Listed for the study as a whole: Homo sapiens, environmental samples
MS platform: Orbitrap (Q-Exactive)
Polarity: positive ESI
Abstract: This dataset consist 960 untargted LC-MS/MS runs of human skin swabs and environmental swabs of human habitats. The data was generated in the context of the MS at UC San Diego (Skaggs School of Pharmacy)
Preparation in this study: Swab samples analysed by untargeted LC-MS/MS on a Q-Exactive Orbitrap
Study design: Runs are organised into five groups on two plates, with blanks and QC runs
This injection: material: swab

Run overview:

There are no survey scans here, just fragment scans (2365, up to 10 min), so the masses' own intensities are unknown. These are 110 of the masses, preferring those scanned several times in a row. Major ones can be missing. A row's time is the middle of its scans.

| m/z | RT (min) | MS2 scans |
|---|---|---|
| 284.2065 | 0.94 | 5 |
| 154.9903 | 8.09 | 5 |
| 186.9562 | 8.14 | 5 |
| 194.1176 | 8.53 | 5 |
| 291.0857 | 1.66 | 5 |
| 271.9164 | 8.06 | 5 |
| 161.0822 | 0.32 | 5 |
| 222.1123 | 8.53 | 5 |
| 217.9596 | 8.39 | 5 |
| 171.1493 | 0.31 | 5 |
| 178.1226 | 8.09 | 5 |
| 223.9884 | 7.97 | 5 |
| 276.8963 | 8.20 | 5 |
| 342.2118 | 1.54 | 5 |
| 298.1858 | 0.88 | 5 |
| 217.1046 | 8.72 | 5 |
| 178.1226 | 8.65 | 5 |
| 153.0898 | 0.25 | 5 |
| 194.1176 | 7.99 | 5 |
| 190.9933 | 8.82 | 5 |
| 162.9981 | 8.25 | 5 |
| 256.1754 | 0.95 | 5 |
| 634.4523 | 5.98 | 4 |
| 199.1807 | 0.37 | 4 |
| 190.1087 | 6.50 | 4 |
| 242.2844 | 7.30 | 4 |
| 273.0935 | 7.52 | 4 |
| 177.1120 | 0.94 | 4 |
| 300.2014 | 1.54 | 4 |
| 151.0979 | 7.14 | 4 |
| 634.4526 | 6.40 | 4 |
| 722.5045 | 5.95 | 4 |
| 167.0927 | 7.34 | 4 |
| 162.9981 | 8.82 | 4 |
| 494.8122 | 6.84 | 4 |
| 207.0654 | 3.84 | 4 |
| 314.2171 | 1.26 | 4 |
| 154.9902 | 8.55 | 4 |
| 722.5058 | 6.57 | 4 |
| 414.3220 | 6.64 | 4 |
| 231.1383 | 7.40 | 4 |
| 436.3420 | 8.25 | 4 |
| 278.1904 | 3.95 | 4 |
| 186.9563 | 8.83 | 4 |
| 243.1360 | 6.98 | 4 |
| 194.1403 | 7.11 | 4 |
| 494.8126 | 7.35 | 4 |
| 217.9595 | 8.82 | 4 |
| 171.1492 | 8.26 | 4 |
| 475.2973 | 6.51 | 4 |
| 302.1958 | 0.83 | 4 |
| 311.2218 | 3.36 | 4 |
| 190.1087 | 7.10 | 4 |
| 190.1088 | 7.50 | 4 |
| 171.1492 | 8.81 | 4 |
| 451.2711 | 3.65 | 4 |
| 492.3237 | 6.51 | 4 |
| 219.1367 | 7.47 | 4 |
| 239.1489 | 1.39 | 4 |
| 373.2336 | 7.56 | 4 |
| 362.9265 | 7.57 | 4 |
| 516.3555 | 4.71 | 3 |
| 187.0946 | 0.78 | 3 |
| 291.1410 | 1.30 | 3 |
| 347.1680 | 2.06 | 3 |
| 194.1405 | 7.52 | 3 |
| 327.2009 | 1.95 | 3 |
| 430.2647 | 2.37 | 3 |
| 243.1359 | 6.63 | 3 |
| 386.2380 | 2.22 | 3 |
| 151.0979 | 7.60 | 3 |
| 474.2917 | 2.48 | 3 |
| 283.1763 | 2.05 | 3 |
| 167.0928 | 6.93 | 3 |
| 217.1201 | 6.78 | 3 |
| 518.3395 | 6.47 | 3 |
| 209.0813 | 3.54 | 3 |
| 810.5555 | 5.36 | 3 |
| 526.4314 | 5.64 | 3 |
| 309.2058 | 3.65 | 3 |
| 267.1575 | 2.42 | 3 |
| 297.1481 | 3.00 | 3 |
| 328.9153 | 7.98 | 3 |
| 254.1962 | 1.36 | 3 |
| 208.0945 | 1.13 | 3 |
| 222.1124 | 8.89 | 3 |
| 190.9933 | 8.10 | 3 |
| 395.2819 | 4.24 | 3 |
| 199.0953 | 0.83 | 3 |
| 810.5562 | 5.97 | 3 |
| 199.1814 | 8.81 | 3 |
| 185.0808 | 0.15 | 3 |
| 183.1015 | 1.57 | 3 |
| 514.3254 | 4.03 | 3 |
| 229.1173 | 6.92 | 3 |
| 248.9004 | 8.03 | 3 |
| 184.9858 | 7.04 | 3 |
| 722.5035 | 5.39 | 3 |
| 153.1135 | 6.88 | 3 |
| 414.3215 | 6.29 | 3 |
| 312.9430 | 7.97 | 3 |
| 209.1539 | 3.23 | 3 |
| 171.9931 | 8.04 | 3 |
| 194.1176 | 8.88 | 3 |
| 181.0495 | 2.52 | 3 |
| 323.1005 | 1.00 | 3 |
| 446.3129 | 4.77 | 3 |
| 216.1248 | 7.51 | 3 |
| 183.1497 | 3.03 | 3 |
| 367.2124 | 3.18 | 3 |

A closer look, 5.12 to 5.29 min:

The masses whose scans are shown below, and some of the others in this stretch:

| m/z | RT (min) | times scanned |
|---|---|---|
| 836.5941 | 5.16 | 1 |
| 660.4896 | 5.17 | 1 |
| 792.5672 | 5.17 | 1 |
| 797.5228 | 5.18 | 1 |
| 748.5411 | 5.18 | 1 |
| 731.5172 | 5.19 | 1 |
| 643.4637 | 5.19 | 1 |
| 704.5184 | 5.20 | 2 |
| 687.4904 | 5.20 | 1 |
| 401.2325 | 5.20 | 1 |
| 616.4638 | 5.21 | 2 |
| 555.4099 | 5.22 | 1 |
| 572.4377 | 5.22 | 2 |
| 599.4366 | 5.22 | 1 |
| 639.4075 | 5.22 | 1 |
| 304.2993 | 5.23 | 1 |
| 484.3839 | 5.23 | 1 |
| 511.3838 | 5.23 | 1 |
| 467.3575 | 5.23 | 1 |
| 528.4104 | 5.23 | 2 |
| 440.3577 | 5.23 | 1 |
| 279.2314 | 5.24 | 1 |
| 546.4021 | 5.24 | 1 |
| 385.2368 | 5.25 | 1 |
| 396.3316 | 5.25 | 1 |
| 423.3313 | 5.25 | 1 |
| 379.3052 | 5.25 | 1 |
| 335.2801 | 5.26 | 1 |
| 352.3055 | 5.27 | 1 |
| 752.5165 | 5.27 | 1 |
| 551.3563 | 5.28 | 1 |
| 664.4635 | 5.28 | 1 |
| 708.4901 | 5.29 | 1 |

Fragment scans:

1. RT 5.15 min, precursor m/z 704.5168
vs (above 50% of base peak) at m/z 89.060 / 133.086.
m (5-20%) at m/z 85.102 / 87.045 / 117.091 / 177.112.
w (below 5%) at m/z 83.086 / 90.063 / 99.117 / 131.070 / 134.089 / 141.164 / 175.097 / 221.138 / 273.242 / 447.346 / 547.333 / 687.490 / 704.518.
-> Tentatively CCCCCCCCCCOCCOCCOCCOCCOCCOCCOCCOCCOCCOCCOCCOCCO or a related isomer (C34H70O13, [M+NH4]+). Estimated probability 0.54. Likely class: Organooxygen compounds.
Annotated peaks:
- 85.102 C6H13+
- 87.045 C4H7O2+
- 89.060 C4H9O2+
- 117.091 C6H13O2+
- 131.070 C6H11O3+
- 177.112 C8H17O4+
- 221.138 C10H21O5+
- 704.518 C34H74NO13+ (precursor)

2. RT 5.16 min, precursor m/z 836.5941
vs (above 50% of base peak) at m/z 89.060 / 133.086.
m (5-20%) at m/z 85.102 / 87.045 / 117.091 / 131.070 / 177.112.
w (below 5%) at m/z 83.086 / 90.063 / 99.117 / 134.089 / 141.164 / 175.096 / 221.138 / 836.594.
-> Ion C40H86NO16+, likely [M+NH4]+ of C40H82O16; structure open. Estimated probability 0.99. Likely class: Organooxygen compounds.
Annotated peaks:
- 85.102 C6H13+
- 87.045 C4H7O2+
- 89.060 C4H9O2+
- 117.091 C6H13O2+
- 131.070 C6H11O3+
- 177.112 C8H17O4+
- 221.138 C10H21O5+
- 836.594 C40H86NO16+ (precursor)
Structure candidates for C40H82O16 [M+NH4]+, most likely first:
- CCCCCCCCCCOCCOCCOCCOCCOCCOCCOCCOCCOCCOCCOCCOCCOCCOCCOCCO (43%)
- other (57%)

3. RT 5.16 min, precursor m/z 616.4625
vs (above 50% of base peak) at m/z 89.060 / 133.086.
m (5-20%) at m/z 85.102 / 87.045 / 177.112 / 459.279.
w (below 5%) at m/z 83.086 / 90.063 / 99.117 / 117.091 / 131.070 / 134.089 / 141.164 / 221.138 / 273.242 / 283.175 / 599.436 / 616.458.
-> Tentatively CCCCCCCCCCOCCOCCOCCOCCOCCOCCOCCOCCOCCOCCO or a related isomer (C30H62O11, [M+NH4]+). Estimated probability 0.60. Likely class: Organooxygen compounds.
Annotated peaks:
- 85.102 C6H13+
- 87.045 C4H7O2+
- 89.060 C4H9O2+
- 117.091 C6H13O2+
- 177.112 C8H17O4+
- 221.138 C10H21O5+
- 459.279 C20H43O11+
- 616.458 C30H66NO11+ (precursor)

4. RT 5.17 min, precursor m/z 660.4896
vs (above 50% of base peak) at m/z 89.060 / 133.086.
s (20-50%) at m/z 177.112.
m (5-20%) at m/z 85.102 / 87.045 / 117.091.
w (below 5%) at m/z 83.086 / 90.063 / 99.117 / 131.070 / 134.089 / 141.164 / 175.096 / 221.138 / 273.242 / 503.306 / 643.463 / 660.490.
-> Tentatively CCCCCCCCCCOCCOCCOCCOCCOCCOCCOCCOCCOCCOCCOCCO or a related isomer (C32H66O12, [M+NH4]+). Estimated probability 0.59. Likely class: Organooxygen compounds.
Annotated peaks:
- 85.102 C6H13+
- 87.045 C4H7O2+
- 89.060 C4H9O2+
- 117.091 C6H13O2+
- 177.112 C8H17O4+
- 221.138 C10H21O5+
- 660.490 C32H70NO12+ (precursor)

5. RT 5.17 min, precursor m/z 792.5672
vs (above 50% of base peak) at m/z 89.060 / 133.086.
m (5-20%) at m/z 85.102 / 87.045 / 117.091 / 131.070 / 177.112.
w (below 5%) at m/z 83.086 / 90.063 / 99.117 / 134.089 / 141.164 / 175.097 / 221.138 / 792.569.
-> Tentatively CCCCCCCCCCOCCOCCOCCOCCOCCOCCOCCOCCOCCOCCOCCOCCOCCOCCO or a related isomer (C38H78O15, [M+NH4]+). Estimated probability 0.69. Likely class: Organooxygen compounds.
Annotated peaks:
- 85.102 C6H13+
- 87.045 C4H7O2+
- 89.060 C4H9O2+
- 117.091 C6H13O2+
- 131.070 C6H11O3+
- 141.164 C10H21+
- 177.112 C8H17O4+
- 221.138 C10H21O5+
- 792.569 C38H82NO15+ (precursor)

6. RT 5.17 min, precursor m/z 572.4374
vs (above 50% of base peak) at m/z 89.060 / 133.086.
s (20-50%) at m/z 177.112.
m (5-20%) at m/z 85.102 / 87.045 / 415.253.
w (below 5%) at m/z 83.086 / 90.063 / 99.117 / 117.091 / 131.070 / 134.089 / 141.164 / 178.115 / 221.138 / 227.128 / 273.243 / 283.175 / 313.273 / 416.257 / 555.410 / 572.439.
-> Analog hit: Polidocanol | CCCCCCCCCCCCOCCOCCOCCOCCOCCOCCOCCOCCOCCO | [M+NH4]+ | delta -28.0313 | -C2H4. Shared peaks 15, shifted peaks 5. Likely C28H58O10, observed as [M+NH4]+. The link is tentative.
Annotated peaks:
- 83.086 C6H11+
- 85.102 C6H13+
- 87.045 C4H7O2+
- 89.060 C4H9O2+
- 99.117 C7H15+
- 117.091 C6H13O2+
- 131.070 C6H11O3+
- 141.164 C10H21+
- 177.112 C8H17O4+
- 221.138 C10H21O5+
- 273.243 C16H33O3+
- 283.175 C12H27O7+
- 415.253 C18H39O10+
- 555.410 C28H59O10+ loss of NH3
- 572.439 C28H62NO10+ (precursor)

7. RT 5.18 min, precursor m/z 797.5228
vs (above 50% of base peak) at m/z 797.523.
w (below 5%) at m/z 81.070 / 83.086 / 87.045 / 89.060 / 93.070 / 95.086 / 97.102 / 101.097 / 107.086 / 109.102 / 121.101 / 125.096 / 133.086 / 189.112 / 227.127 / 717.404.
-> Elutes with scan 5, and together they fit one molecule, C38H78O15, as [M+NH4]+ there and [M+Na]+ here. Tentatively CCCCCCCCCCOCCOCCOCCOCCOCCOCCOCCOCCOCCOCCOCCOCCOCCOCCO or a related isomer (C38H78O15, [M+Na]+). Estimated probability 0.65. Likely class: Organooxygen compounds. This ion alone may not settle the call.
Annotated peaks:
- 81.070 C6H9+
- 83.086 C6H11+
- 87.045 C4H7O2+
- 89.060 C4H9O2+
- 93.070 C7H9+
- 95.086 C7H11+
- 97.102 C7H13+
- 101.097 C6H13O+
- 107.086 C8H11+
- 109.102 C8H13+
- 121.101 C9H13+
- 125.096 C8H13O+
- 189.112 C9H17O4+
- 227.127 C12H19O4+
- 797.523 C38H78NaO15+ (precursor)

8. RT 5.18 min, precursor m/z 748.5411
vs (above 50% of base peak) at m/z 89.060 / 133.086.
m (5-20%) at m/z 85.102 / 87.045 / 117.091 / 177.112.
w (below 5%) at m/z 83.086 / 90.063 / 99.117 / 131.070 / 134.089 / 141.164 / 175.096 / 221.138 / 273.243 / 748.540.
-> Tentatively CCCCCCCCCCOCCOCCOCCOCCOCCOCCOCCOCCOCCOCCOCCOCCOCCO or a related isomer (C36H74O14, [M+NH4]+). Estimated probability 0.58.
Annotated peaks:
- 85.102 C6H13+
- 87.045 C4H7O2+
- 89.060 C4H9O2+
- 117.091 C6H13O2+
- 131.070 C6H11O3+
- 177.112 C8H17O4+
- 221.138 C10H21O5+
- 748.540 C36H78NO14+ (precursor)

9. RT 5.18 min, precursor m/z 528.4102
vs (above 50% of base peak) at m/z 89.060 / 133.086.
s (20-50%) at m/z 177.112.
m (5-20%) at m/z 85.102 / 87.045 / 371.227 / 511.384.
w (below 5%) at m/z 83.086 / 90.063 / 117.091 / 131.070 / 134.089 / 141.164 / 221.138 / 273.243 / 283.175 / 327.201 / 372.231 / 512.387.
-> Tentatively CCCCCCCCCCOCCOCCOCCOCCOCCOCCOCCOCCO or a related isomer (C26H54O9, [M+NH4]+). Estimated probability 0.57. Likely class: Organooxygen compounds.
Annotated peaks:
- 85.102 C6H13+
- 87.045 C4H7O2+
- 89.060 C4H9O2+
- 177.112 C8H17O4+
- 371.227 C16H35O9+
- 511.384 C26H55O9+ loss of NH3

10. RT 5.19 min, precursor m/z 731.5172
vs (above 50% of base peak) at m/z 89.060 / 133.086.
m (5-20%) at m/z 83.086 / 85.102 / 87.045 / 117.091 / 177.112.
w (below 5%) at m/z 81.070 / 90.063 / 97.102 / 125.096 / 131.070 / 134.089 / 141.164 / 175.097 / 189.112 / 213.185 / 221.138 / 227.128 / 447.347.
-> Elutes with scan 8, and the two masses fit one molecule, C36H74O14, as [M+NH4]+ there and [M+H]+ here. Without that clue: By mass alone: 117.091 C6H13O2+, 89.060 C4H9O2+, 87.045 C4H7O2+, 85.102 C6H13+, 83.086 C6H11+. Often a marker: 89.060 (polyethylene glycol unit); isomers are possible.

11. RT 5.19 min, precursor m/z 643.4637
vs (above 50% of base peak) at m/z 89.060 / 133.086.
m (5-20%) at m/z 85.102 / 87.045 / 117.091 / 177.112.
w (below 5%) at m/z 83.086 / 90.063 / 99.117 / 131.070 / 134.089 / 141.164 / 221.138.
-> Appears at about the same time as scan 4, and together they fit one molecule, C32H66O12, as [M+NH4]+ there and [M+H]+ here. So this ion is probably C32H67O12+.
Annotated peaks:
- 85.102 C6H13+
- 87.045 C4H7O2+
- 89.060 C4H9O2+
- 117.091 C6H13O2+
- 177.112 C8H17O4+

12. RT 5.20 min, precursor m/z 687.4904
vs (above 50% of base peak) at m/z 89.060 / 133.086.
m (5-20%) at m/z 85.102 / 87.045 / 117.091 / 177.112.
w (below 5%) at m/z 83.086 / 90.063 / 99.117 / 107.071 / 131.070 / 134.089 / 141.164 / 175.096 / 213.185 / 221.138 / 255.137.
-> Elutes with scan 1, and together they fit one molecule, C34H70O13, as [M+NH4]+ there and [M+H]+ here. Tentatively CCCCCCCCCCOCCOCCOCCOCCOCCOCCOCCOCCOCCOCCOCCOCCO or a related isomer (C34H70O13, [M+H]+). Estimated probability 0.69.
Annotated peaks:
- 85.102 C6H13+
- 87.045 C4H7O2+
- 89.060 C4H9O2+
- 117.091 C6H13O2+
- 177.112 C8H17O4+

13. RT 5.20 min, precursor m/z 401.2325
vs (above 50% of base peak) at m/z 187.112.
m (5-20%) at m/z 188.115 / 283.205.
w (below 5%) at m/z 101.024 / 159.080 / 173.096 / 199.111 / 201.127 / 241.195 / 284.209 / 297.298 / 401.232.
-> Ion C24H33O5+, likely [M+H]+ of C24H32O5; structure open. Estimated probability 0.98. Likely class: Prenol lipids.
Annotated peaks:
- 187.112 C13H15O+
- 201.127 C14H17O+
- 283.205 C20H27O+
- 401.232 C24H33O5+ (precursor)
Structure candidates for C24H32O5 [M+H]+, most likely first:
- Abiesadine q, CC(C)c1ccc2c(c1)C(=O)CC1C(C)(COC(=O)CCC(=O)O)CCCC21C (44%)
- COC(=O)CC(=O)OCC1(C)CCCC2(C)c3ccc(C(C)C)cc3C(=O)CC12 (in silico) (4%)
- other (52%)

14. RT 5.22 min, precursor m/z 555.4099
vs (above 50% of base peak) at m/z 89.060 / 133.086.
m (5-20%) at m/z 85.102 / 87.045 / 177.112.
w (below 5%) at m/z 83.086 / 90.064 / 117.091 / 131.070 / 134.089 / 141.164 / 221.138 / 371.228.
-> Appears at about the same time as scan 6, and the two masses fit one molecule, C28H58O10, as [M+NH4]+ there and [M+H]+ here. That would make the ion C28H59O10+.
Annotated peaks:
- 85.102 C6H13+
- 87.045 C4H7O2+
- 89.060 C4H9O2+
- 177.112 C8H17O4+

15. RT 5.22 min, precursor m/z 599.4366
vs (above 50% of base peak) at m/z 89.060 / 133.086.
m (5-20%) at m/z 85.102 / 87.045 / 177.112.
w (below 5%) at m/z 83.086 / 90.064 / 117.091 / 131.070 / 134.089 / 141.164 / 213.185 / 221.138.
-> Appears at about the same time as scan 3, and together they fit one molecule, C30H62O11, as [M+NH4]+ there and [M+H]+ here. Tentatively CCCCCCCCCCOCCOCCOCCOCCOCCOCCOCCOCCOCCOCCO or a related isomer (C30H62O11, [M+H]+). Estimated probability 0.58.
Annotated peaks:
- 85.102 C6H13+
- 87.045 C4H7O2+
- 89.060 C4H9O2+
- 117.091 C6H13O2+
- 177.112 C8H17O4+
- 213.185 C13H25O2+

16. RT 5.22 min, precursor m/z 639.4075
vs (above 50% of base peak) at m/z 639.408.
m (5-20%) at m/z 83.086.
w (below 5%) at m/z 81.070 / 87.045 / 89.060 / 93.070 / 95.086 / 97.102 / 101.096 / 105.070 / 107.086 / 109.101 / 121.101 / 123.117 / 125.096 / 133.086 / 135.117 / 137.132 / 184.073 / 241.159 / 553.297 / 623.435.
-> Ion C33H60NaO10+, likely [M+Na]+ of C33H60O10; structure open. This scan alone may not settle the call. Estimated probability 0.75.
Annotated peaks:
- 81.070 C6H9+
- 83.086 C6H11+
- 87.045 C4H7O2+
- 89.060 C4H9O2+
- 93.070 C7H9+
- 95.086 C7H11+
- 97.102 C7H13+
- 101.096 C6H13O+
- 105.070 C8H9+
- 107.086 C8H11+
- 109.101 C8H13+
- 121.101 C9H13+
- 123.117 C9H15+
- 125.096 C8H13O+
- 135.117 C10H15+
- 137.132 C10H17+
- 241.159 C17H21O+
- 553.297 C27H46NaO10+ loss of C6H14
- 639.408 C33H60NaO10+ (precursor)
Structure candidates for C33H60O10 [M+Na]+, most likely first:
- Nonoxynol-9, CCCCCCCCCc1ccc(OCCOCCOCCOCCOCCOCCOCCOCCOCCO)cc1 (26%)
- CCCCCCC(C)(C)c1ccc(OCCOCCOCCOCCOCCOCCOCCOCCOCCO)cc1 (10%)
- CCC(C)(C)CC(C)(C)c1ccc(OCCOCCOCCOCCOCCOCCOCCOCCOCCO)cc1 (in silico) (3%)
- other (61%)

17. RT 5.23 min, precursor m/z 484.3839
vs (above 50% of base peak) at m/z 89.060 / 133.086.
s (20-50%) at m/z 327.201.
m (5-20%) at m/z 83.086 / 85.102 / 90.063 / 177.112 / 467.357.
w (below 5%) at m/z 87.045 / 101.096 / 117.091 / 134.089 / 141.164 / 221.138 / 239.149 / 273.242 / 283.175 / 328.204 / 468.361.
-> Tentatively CCCCCCCCCCOCCOCCOCCOCCOCCOCCOCCO or a related isomer (C24H50O8, [M+NH4]+). Estimated probability 0.50. Likely class: Organooxygen compounds.
Annotated peaks:
- 83.086 C6H11+
- 85.102 C6H13+
- 89.060 C4H9O2+
- 101.096 C6H13O+
- 177.112 C8H17O4+
- 327.201 C14H31O8+
- 467.357 C24H51O8+ loss of NH3

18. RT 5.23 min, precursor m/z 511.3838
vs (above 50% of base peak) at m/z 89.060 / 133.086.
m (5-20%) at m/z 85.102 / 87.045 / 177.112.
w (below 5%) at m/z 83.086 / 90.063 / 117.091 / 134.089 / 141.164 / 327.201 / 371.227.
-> Appears at about the same time as scan 9, and together they fit one molecule, C26H54O9, as [M+NH4]+ there and [M+H]+ here. Tentatively CCCCCCCCCCOCCOCCOCCOCCOCCOCCOCCOCCO or a related isomer (C26H54O9, [M+H]+). Estimated probability 0.60. Likely class: Organooxygen compounds.
Annotated peaks:
- 85.102 C6H13+
- 87.045 C4H7O2+
- 89.060 C4H9O2+
- 177.112 C8H17O4+

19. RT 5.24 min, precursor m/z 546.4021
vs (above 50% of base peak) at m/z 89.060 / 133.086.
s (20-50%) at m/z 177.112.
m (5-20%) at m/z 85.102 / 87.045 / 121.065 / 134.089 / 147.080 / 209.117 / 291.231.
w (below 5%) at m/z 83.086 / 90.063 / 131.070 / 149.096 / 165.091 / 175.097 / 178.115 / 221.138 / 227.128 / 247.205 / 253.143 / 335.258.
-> Tentatively CCCCCCCCCc1ccc(OCCOCCOCCOCCOCCOCCOCCO)cc1 or a related isomer (C29H52O8, [M+NH4]+). Estimated probability 0.52. Likely class: Benzene and substituted derivatives.
Annotated peaks:
- 85.102 C6H13+
- 87.045 C4H7O2+
- 121.065 C8H9O+
- 131.070 C6H11O3+
- 147.080 C10H11O+
- 209.117 C12H17O3+
- 247.205 C17H27O+
- 253.143 C14H21O4+
- 291.231 C19H31O2+
Structure candidates for C29H52O8 [M+NH4]+, most likely first:
- CCCCCCCCCc1ccc(OCCOCCOCCOCCOCCOCCOCCO)cc1 (21%)
- CCCCCCC(C)(C)c1ccc(OCCOCCOCCOCCOCCOCCOCCO)cc1 (18%)
- other (61%)

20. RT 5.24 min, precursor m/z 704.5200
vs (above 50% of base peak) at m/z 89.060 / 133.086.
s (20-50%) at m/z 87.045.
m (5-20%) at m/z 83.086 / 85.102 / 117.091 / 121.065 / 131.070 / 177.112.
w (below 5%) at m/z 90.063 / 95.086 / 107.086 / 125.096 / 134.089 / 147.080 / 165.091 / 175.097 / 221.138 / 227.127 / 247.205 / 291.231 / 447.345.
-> By mass alone: 131.070 C6H11O3+, 121.065 C8H9O+, 117.091 C6H13O2+, 89.060 C4H9O2+, 87.045 C4H7O2+, 85.102 C6H13+, 83.086 C6H11+. Often a marker: 89.060 (polyethylene glycol unit); isomers are possible.

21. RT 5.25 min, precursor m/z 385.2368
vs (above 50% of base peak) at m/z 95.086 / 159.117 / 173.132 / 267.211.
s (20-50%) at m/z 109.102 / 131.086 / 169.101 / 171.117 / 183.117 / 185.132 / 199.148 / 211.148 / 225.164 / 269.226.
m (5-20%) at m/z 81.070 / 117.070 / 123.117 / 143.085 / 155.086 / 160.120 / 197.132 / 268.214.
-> The ion is C24H33O4+. Estimated probability 1.00.
Annotated peaks:
- 81.070 C6H9+
- 95.086 C7H11+
- 109.102 C8H13+
- 117.070 C9H9+
- 123.117 C9H15+
- 131.086 C10H11+
- 143.085 C11H11+
- 155.086 C12H11+
- 159.117 C12H15+
- 169.101 C13H13+
- 171.117 C13H15+
- 173.132 C13H17+
- 183.117 C14H15+
- 185.132 C14H17+
- 197.132 C15H17+
- 199.148 C15H19+
- 211.148 C16H19+
- 225.164 C17H21+
- 267.211 C20H27+
- 269.226 C20H29+

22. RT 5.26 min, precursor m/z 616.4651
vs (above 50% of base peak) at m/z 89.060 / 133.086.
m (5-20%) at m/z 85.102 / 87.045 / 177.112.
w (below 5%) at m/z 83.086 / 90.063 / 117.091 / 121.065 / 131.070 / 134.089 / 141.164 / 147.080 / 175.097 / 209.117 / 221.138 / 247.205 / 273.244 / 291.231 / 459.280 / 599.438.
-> Tentatively CCCCCCCCCCOCCOCCOCCOCCOCCOCCOCCOCCOCCOCCO or a related isomer (C30H62O11, [M+NH4]+). Estimated probability 0.59. Likely class: Organooxygen compounds.
Annotated peaks:
- 85.102 C6H13+
- 87.045 C4H7O2+
- 89.060 C4H9O2+
- 117.091 C6H13O2+
- 121.065 C8H9O+
- 131.070 C6H11O3+
- 177.112 C8H17O4+
- 459.280 C20H43O11+

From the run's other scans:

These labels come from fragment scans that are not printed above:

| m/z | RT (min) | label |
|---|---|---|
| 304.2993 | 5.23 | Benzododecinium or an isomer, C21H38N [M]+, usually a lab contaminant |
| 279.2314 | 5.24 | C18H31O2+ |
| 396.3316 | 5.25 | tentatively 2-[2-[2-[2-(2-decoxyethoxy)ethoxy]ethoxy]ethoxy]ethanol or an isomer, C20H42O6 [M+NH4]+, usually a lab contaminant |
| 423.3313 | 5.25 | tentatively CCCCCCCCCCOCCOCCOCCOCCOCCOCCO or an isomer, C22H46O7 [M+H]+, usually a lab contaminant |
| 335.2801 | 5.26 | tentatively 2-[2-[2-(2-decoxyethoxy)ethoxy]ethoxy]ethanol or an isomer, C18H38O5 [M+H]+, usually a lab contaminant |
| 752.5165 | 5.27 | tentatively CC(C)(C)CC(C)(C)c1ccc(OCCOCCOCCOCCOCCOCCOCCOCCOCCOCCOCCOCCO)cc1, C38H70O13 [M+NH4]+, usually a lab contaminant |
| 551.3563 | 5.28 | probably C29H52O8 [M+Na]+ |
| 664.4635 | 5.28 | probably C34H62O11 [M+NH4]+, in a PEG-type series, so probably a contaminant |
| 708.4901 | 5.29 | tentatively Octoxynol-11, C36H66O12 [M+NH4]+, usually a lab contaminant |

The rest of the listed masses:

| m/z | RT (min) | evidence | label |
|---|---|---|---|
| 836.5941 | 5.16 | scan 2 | probably C40H82O16 [M+NH4]+ |
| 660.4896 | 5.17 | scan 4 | tentatively CCCCCCCCCCOCCOCCOCCOCCOCCOCCOCCOCCOCCOCCOCCO or an isomer, C32H66O12 [M+NH4]+, usually a lab contaminant |
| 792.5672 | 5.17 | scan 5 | tentatively CCCCCCCCCCOCCOCCOCCOCCOCCOCCOCCOCCOCCOCCOCCOCCOCCOCCO or an isomer, C38H78O15 [M+NH4]+, usually a lab contaminant |
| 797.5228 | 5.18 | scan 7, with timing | probably [M+Na]+ of the molecule that gives 792.5672 (C38H78O15), usually a lab contaminant |
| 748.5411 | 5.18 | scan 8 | tentatively CCCCCCCCCCOCCOCCOCCOCCOCCOCCOCCOCCOCCOCCOCCOCCOCCO or an isomer, C36H74O14 [M+NH4]+, usually a lab contaminant |
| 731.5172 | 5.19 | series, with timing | probably [M+H]+ of the molecule that gives 748.5411 (C36H74O14), usually a lab contaminant |
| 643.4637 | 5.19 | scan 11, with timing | probably [M+H]+ of the molecule that gives 660.4896 (tentatively CCCCCCCCCCOCCOCCOCCOCCOCCOCCOCCOCCOCCOCCOCCO or an isomer), usually a lab contaminant |
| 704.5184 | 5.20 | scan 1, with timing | probably [M+NH4]+ of the molecule that gives 687.4904 (C34H70O13), usually a lab contaminant |
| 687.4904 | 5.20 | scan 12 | tentatively CCCCCCCCCCOCCOCCOCCOCCOCCOCCOCCOCCOCCOCCOCCOCCO or an isomer, C34H70O13 [M+H]+, usually a lab contaminant |
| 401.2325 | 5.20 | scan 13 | probably C24H32O5 [M+H]+ |
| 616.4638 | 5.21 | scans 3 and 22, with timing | probably [M+NH4]+ of the molecule that gives 599.4366 (tentatively CCCCCCCCCCOCCOCCOCCOCCOCCOCCOCCOCCOCCOCCO or an isomer), usually a lab contaminant |
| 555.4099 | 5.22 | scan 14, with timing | probably [M+H]+ of the molecule that gives 572.4377 (C28H58O10), in a PEG-type series, so probably a contaminant |
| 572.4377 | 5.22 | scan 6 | probably C28H58O10 [M+NH4]+, in a PEG-type series, so probably a contaminant |
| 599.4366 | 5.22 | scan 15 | tentatively CCCCCCCCCCOCCOCCOCCOCCOCCOCCOCCOCCOCCOCCO or an isomer, C30H62O11 [M+H]+, usually a lab contaminant |
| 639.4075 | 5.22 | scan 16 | probably C33H60O10 [M+Na]+ |
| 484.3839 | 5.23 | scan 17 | tentatively CCCCCCCCCCOCCOCCOCCOCCOCCOCCOCCO or an isomer, C24H50O8 [M+NH4]+, usually a lab contaminant |
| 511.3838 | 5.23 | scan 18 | tentatively CCCCCCCCCCOCCOCCOCCOCCOCCOCCOCCOCCO or an isomer, C26H54O9 [M+H]+, usually a lab contaminant |
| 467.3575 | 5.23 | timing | probably [M+H]+ of the molecule that gives 484.3839 (tentatively CCCCCCCCCCOCCOCCOCCOCCOCCOCCOCCO or an isomer), usually a lab contaminant |
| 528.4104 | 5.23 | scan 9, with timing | probably [M+NH4]+ of the molecule that gives 511.3838 (tentatively CCCCCCCCCCOCCOCCOCCOCCOCCOCCOCCOCCO or an isomer), usually a lab contaminant |
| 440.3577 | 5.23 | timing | probably [M+NH4]+ of the molecule that gives 423.3313 (tentatively CCCCCCCCCCOCCOCCOCCOCCOCCOCCO or an isomer), usually a lab contaminant |
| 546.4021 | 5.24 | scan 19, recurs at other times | tentatively CCCCCCCCCc1ccc(OCCOCCOCCOCCOCCOCCOCCO)cc1 or an isomer, C29H52O8 [M+NH4]+, usually a lab contaminant (perhaps background, or a peak's tail) |
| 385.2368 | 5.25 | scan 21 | C24H33O4+ |
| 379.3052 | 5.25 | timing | probably [M+H]+ of the molecule that gives 396.3316 (C20H42O6), usually a lab contaminant |
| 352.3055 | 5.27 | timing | probably [M+NH4]+ of the molecule that gives 335.2801 (C18H38O5), usually a lab contaminant |

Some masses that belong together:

- At 5.17 min, 2 masses probably come from one molecule, tentatively CCCCCCCCCCOCCOCCOCCOCCOCCOCCOCCOCCOCCOCCOCCO or an isomer (C32H66O12), usually a lab contaminant: 660.4896 [M+NH4]+ and 643.4637 [M+H]+.
- At 5.17 min, 2 masses probably come from one molecule, tentatively CCCCCCCCCCOCCOCCOCCOCCOCCOCCOCCOCCOCCOCCOCCOCCOCCOCCO or an isomer (C38H78O15), usually a lab contaminant: 792.5672 [M+NH4]+ and 797.5228 [M+Na]+.
- At 5.18 min, 2 masses probably come from one molecule, tentatively CCCCCCCCCCOCCOCCOCCOCCOCCOCCOCCOCCOCCOCCOCCOCCOCCO or an isomer (C36H74O14), usually a lab contaminant: 748.5411 [M+NH4]+ and 731.5172 [M+H]+.
- At 5.20 min, 2 masses probably come from one molecule, tentatively CCCCCCCCCCOCCOCCOCCOCCOCCOCCOCCOCCOCCOCCOCCOCCO or an isomer (C34H70O13), usually a lab contaminant: 687.4904 [M+H]+ and 704.5184 [M+NH4]+.
- At 5.22 min, 2 masses probably come from one molecule, C28H58O10, in a PEG-type series, so probably a contaminant: 572.4377 [M+NH4]+ and 555.4099 [M+H]+.
- At 5.22 min, 2 masses probably come from one molecule, tentatively CCCCCCCCCCOCCOCCOCCOCCOCCOCCOCCOCCOCCOCCO or an isomer (C30H62O11), usually a lab contaminant: 599.4366 [M+H]+ and 616.4638 [M+NH4]+.
- At 5.23 min, 2 masses probably come from one molecule, tentatively CCCCCCCCCCOCCOCCOCCOCCOCCOCCOCCO or an isomer (C24H50O8), usually a lab contaminant: 484.3839 [M+NH4]+ and 467.3575 [M+H]+.
- At 5.23 min, 2 masses probably come from one molecule, tentatively CCCCCCCCCCOCCOCCOCCOCCOCCOCCOCCOCCO or an isomer (C26H54O9), usually a lab contaminant: 511.3838 [M+H]+ and 528.4104 [M+NH4]+.
- At 5.25 min, 2 masses probably come from one molecule, tentatively 2-[2-[2-[2-(2-decoxyethoxy)ethoxy]ethoxy]ethoxy]ethanol or an isomer (C20H42O6), usually a lab contaminant: 396.3316 [M+NH4]+ and 379.3052 [M+H]+.
- At 5.25 min, 2 masses probably come from one molecule, tentatively CCCCCCCCCCOCCOCCOCCOCCOCCOCCO or an isomer (C22H46O7), usually a lab contaminant: 423.3313 [M+H]+ and 440.3577 [M+NH4]+.
- At 5.26 min, 2 masses probably come from one molecule, tentatively 2-[2-[2-(2-decoxyethoxy)ethoxy]ethoxy]ethanol or an isomer (C18H38O5), usually a lab contaminant: 335.2801 [M+H]+ and 352.3055 [M+NH4]+.